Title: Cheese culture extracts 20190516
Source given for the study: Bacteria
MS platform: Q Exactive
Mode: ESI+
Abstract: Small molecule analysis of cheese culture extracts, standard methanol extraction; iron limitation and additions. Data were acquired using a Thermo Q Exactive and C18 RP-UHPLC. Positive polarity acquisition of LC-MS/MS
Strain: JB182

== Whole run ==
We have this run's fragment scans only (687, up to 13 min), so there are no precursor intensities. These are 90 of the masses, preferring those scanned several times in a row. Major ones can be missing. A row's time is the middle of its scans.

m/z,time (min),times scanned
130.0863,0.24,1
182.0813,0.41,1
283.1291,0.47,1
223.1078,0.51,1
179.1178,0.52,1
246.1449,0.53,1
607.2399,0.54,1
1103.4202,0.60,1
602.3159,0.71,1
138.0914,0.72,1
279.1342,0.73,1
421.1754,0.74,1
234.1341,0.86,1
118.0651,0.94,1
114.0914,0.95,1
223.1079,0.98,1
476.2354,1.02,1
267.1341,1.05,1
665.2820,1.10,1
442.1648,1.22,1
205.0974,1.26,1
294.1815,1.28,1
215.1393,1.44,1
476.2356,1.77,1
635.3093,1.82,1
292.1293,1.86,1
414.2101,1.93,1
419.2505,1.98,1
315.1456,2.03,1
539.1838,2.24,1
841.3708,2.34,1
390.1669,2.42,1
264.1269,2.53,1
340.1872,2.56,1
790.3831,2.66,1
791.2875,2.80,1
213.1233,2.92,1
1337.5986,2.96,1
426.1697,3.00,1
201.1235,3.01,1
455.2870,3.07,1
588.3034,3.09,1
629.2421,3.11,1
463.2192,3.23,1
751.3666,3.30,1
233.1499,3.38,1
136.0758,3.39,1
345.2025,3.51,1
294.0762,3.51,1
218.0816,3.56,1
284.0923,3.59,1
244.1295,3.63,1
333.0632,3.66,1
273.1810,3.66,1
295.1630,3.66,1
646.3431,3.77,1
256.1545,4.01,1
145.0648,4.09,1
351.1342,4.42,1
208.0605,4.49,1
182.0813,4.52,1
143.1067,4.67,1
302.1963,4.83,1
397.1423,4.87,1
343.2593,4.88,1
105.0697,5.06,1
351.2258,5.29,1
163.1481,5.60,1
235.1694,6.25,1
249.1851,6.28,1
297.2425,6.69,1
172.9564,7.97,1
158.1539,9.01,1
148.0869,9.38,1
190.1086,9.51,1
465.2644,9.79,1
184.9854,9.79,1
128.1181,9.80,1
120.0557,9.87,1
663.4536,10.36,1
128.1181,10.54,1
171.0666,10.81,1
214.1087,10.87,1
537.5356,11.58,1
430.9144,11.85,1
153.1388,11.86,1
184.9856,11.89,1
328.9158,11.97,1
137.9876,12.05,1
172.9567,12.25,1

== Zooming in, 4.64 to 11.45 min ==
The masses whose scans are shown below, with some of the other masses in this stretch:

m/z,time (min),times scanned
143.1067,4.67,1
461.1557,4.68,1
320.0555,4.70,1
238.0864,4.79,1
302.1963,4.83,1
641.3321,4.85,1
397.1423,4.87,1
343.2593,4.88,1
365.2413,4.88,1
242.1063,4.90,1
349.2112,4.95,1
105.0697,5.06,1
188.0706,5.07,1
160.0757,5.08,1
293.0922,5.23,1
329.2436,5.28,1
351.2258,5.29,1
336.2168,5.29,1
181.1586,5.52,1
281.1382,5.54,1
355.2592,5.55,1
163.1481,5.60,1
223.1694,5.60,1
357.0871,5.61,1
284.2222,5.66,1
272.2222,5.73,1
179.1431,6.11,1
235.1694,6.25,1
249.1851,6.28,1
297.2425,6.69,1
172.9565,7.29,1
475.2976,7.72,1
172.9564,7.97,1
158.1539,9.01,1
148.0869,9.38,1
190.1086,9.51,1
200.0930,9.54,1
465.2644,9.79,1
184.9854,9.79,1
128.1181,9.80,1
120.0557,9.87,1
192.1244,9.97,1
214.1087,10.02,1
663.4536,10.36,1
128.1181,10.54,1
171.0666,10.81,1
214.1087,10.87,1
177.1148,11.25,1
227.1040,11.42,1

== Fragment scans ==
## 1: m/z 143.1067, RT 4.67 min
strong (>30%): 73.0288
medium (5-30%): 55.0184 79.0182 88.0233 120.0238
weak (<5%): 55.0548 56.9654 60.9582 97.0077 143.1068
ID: Ion C8H15O2+, likely [M+H]+ of C8H14O2; structure open. (p = 0.85).
Peak formulas, by exact mass: 55.0184 C3H3O+ (C5H12O lost); 73.0288 C3H5O2+ (C5H10 lost); 143.1068 C8H15O2+ (precursor)

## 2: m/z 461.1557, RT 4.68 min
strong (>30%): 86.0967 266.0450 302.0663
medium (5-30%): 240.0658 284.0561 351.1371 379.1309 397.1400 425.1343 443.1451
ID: Ion C22H25N2O9+, likely [M+H]+ of C22H24N2O9; structure open. (p = 0.90). Class: Carboxylic acids and derivatives.
Peak formulas, by exact mass: 86.0967 C5H12N+; 240.0658 C14H10NO3+; 266.0450 C15H8NO4+; 284.0561 C15H10NO5+; 302.0663 C15H12NO6+; 397.1400 C21H21N2O6+ (CH2O2 + H2O lost); 425.1343 C22H21N2O7+ (2 H2O lost); 443.1451 C22H23N2O8+ (H2O lost)

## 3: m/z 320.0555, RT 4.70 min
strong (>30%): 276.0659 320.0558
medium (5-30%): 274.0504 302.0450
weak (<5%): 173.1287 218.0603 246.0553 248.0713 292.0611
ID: Ion C18H10NO5+, likely [M+H]+ of C18H9NO5; structure open. (p = 0.86).
Peak formulas, by exact mass: 248.0713 C16H10NO2+ (C2O3 lost); 276.0659 C17H10NO3+ (CO2 lost); 292.0611 C17H10NO4+ (CO lost); 320.0558 C18H10NO5+ (precursor)

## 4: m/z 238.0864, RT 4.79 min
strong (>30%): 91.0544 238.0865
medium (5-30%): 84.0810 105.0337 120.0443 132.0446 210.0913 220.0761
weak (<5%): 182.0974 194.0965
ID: Composition C15H12NO2+; not identified further. (p = 1.00).
Peak formulas, by exact mass: 91.0544 C7H7+; 105.0337 C7H5O+; 120.0443 C7H6NO+; 132.0446 C8H6NO+; 194.0965 C14H12N+ (CO2 lost); 210.0913 C14H12NO+ (CO lost); 220.0761 C15H10NO+ (H2O lost); 238.0865 C15H12NO2+ (precursor)

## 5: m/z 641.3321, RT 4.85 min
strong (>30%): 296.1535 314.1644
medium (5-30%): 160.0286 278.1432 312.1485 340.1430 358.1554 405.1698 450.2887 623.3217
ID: Ion C30H42FN10O5+; neutral C30H41FN10O5, RDBE 15; structure open.
Peak formulas, by exact mass: 278.1432 C15H19FN2O2+•; 296.1535 C15H21FN2O3+•; 312.1485 C15H21FN2O4+•; 358.1554 C22H20N3O2+; 450.2887 C23H37FN5O3+; 623.3217 C30H40FN10O4+ (H2O lost)

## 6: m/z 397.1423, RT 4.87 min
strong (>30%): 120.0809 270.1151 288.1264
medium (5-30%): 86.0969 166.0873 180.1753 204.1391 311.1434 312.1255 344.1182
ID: Fragments with one fitting formula: 120.0809 C8H10N+, 86.0969 C5H12N+. Possible markers: 120.0809 (phenylalanine immonium). Ranked ion formulas (unconfirmed): C20H22N4O3P+, score 0.10. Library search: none.

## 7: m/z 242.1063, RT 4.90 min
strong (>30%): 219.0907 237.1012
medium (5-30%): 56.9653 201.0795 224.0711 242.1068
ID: Likely metal adduct ion. (p = 0.60)

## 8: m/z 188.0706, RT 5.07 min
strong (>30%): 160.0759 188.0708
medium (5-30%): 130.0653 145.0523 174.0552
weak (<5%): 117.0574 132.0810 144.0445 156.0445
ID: Composition C11H10NO2+; not identified further. (p = 0.99).
Peak formulas, by exact mass: 130.0653 C9H8N+ (C2H2O2 lost); 156.0445 C10H6NO+ (CH4O lost); 160.0759 C10H10NO+ (CO lost); 174.0552 C10H8NO2+ (CH2 lost); 188.0708 C11H10NO2+ (precursor)

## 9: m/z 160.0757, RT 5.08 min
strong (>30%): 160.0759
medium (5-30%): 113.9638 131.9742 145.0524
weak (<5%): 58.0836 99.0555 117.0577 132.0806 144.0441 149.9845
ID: Ion C10H10NO+, likely [M+H]+ of C10H9NO; structure open.

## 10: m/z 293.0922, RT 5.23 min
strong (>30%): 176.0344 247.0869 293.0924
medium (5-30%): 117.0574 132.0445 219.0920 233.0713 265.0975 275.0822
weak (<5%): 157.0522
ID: Ion C17H13N2O3+, likely [M+H]+ of C17H12N2O3; structure open. (p = 0.98). Class: Indoles and derivatives.
Peak formulas, by exact mass: 117.0574 C8H7N+•; 132.0445 C8H6NO+; 176.0344 C9H6NO3+; 219.0920 C15H11N2+ (C2H2O3 lost); 233.0713 C15H9N2O+ (C2H4O2 lost); 247.0869 C16H11N2O+ (CH2O2 lost); 265.0975 C16H13N2O2+ (CO lost); 275.0822 C17H11N2O2+ (H2O lost); 293.0924 C17H13N2O3+ (precursor)

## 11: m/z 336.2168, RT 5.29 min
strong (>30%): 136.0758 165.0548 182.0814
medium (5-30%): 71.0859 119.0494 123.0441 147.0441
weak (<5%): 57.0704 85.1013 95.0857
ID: Neutral formula C19H29NO4 ([M+H]+); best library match C10:0 N-Acyl Tyrosine, SMILES CCCCCCCCCC(=O)NC(Cc1ccc(O)cc1)C(=O)O. Compound class: Carboxylic acids and derivatives.
Peak formulas, by exact mass: 57.0704 C4H9+ from *CCCC; 71.0859 C5H11+ from *CCCCC; 85.1013 C6H13+ from *CCCCCC; 95.0857 C7H11+; 119.0494 C8H7O+; 123.0441 C7H7O2+; 136.0758 C8H10NO+ tyrosine immonium; 147.0441 C9H7O2+; 165.0548 C9H9O3+ from *C(Cc1ccc(O)cc1)C(=O)O; 182.0814 C9H12NO3+ from *NC(Cc1ccc(O)cc1)C(=O)O

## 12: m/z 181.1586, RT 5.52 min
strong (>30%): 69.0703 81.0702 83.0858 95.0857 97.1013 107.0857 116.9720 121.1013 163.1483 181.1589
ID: Ion C12H21O+, likely [M+H-H2O]+ of C12H22O2; structure open. (p = 0.72).
Peak formulas, by exact mass: 69.0703 C5H9+; 81.0702 C6H9+; 83.0858 C6H11+ (C6H10O lost); 95.0857 C7H11+ (C5H10O lost); 97.1013 C7H13+ (C5H8O lost); 107.0857 C8H11+ (C4H10O lost); 121.1013 C9H13+ (C3H8O lost); 163.1483 C12H19+ (H2O lost); 181.1589 C12H21O+ (precursor)

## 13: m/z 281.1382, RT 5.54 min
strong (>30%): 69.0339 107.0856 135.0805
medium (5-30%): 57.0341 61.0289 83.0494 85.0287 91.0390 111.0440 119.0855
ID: Composition C15H21O5+; not identified further. (p = 1.00).
Peak formulas, by exact mass: 57.0341 C3H5O+; 61.0289 C2H5O2+; 69.0339 C4H5O+; 83.0494 C5H7O+; 85.0287 C4H5O2+; 91.0390 C3H7O3+; 107.0856 C8H11+; 111.0440 C6H7O2+; 119.0855 C9H11+; 135.0805 C9H11O+
Candidates for C15H22O6 [M+H-H2O]+, with the chance of each: Cc1ccc(C2OC(CO)C(O)C(C(O)CO)O2)cc1C: 27%; Cc1ccc(C2OCC(O)C(C(O)C(O)CO)O2)cc1C: 9%; Cc1ccc(C2OCC(O)C(C(O)C(O)CO)O2)c(C)c1: 7%; not listed: 57%

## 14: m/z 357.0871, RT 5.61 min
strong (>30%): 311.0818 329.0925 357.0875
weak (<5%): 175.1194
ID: Tentative composition C21H13N2O4+. (p = 0.73).
Peak formulas, by exact mass: 311.0818 C20H11N2O2+ (CH2O2 lost); 329.0925 C20H13N2O3+ (CO lost); 357.0875 C21H13N2O4+ (precursor)

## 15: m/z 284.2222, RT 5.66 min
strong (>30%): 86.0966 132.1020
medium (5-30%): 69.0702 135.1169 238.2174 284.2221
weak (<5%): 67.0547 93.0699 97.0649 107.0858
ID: Ion C16H30NO3+, likely [M+H]+ of C16H29NO3; structure open. (p = 0.73). Class: Carboxylic acids and derivatives.
Peak formulas, by exact mass: 69.0702 C5H9+; 86.0966 C5H12N+; 93.0699 C7H9+; 107.0858 C8H11+; 132.1020 C6H14NO2+; 135.1169 C10H15+; 238.2174 C15H28NO+ (CH2O2 lost); 284.2221 C16H30NO3+ (precursor)

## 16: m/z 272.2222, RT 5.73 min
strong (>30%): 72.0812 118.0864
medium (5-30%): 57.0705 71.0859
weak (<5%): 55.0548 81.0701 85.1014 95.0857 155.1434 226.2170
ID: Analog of Leu-C10:0 (CCCCCCCCCC(=O)NC(CC(C)C)C(=O)O); mass difference -14.0157, -CH2. Likely C15H29NO3, observed as [M+H]+. Likely change: one CH2 fewer (demethylated form or lower homolog).
Peak formulas, by exact mass: 55.0548 C4H7+; 57.0705 C4H9+; 71.0859 C5H11+; 72.0812 C4H10N+; 81.0701 C6H9+; 85.1014 C6H13+; 95.0857 C7H11+; 118.0864 C5H12NO2+; 155.1434 C10H19O+; 226.2170 C14H28NO+ (CH2O2 lost)

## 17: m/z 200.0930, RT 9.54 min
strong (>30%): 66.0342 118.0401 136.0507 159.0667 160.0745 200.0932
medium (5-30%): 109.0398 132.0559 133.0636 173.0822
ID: Composition C10H10N5+; not identified further. (p = 0.93).
Peak formulas, by exact mass: 66.0342 C4H4N+; 118.0401 C6H4N3+ (C4H6N2 lost); 132.0559 C7H6N3+ (C3H4N2 lost); 133.0636 C7H7N3+•; 159.0667 C8H7N4+ (C2H3N lost); 160.0745 C8H8N4+•; 173.0822 C9H9N4+ (HCN lost); 200.0932 C10H10N5+ (precursor)

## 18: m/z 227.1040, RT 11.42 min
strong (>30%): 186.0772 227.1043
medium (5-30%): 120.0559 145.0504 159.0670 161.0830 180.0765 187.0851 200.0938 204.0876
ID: Tentative composition C11H11N6+. (p = 0.59).
Peak formulas, by exact mass: 120.0559 C6H6N3+; 145.0504 C7H5N4+ (C4H6N2 lost); 159.0670 C8H7N4+ (C3H4N2 lost); 161.0830 C8H9N4+ (C3H2N2 lost); 186.0772 C9H8N5+ (C2H3N lost); 187.0851 C9H9N5+•; 200.0938 C10H10N5+ (HCN lost); 227.1043 C11H11N6+ (precursor)

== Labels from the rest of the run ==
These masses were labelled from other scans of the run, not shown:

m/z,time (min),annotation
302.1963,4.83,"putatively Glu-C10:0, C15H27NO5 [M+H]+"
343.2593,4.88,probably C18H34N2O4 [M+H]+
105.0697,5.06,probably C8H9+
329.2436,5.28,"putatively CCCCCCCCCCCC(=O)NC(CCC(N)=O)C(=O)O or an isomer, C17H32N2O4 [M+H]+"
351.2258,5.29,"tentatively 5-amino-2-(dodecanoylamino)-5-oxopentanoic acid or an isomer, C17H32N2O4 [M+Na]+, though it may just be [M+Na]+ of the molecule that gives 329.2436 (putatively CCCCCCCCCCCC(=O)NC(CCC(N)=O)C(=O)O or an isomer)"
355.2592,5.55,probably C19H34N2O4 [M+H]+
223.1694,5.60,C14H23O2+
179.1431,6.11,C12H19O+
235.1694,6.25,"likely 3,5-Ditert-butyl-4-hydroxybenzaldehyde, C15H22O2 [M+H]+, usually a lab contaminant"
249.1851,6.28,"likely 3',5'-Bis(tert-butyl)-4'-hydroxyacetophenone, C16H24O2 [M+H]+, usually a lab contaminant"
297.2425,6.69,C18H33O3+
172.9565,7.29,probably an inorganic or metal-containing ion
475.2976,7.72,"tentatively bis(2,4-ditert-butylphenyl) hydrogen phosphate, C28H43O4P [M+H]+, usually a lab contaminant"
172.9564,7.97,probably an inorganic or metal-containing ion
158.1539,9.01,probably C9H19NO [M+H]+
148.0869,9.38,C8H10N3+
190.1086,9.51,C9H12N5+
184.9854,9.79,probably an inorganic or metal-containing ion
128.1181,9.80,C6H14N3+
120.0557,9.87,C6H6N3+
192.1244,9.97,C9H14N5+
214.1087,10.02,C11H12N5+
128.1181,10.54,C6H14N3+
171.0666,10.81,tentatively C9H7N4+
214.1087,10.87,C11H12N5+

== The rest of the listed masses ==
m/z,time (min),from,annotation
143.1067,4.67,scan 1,probably C8H14O2 [M+H]+
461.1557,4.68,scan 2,probably C22H24N2O9 [M+H]+
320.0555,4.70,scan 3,probably C18H9NO5 [M+H]+
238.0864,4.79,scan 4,C15H12NO2+
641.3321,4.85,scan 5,C30H42FN10O5+
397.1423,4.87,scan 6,not assigned
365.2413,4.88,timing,probably [M+Na]+ of the molecule that gives 343.2593 (C18H34N2O4)
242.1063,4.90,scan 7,probably a metal adduct ion
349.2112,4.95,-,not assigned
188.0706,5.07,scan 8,C11H10NO2+
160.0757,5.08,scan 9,probably C10H9NO [M+H]+
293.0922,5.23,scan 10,probably C17H12N2O3 [M+H]+
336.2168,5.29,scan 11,"putatively C10:0 N-Acyl Tyrosine, C19H29NO4 [M+H]+"
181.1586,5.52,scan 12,probably C12H22O2 [M+H-H2O]+
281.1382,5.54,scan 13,C15H21O5+
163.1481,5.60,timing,probably [M+H-2H2O]+ of the molecule that gives 181.1586 (C12H22O2)
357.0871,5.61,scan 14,tentatively C21H13N2O4+
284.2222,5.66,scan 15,probably C16H29NO3 [M+H]+
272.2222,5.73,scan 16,probably C15H29NO3 [M+H]+
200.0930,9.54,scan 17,C10H10N5+
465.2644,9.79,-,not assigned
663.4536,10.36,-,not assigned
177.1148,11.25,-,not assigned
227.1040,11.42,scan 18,tentatively C11H11N6+

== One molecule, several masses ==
- At 4.88 min, 2 masses probably come from one molecule, C18H34N2O4: 343.2593 [M+H]+ and 365.2413 [M+Na]+.
- At 5.52 min, 2 masses probably come from one molecule, C12H22O2: 181.1586 [M+H-H2O]+ and 163.1481 [M+H-2H2O]+.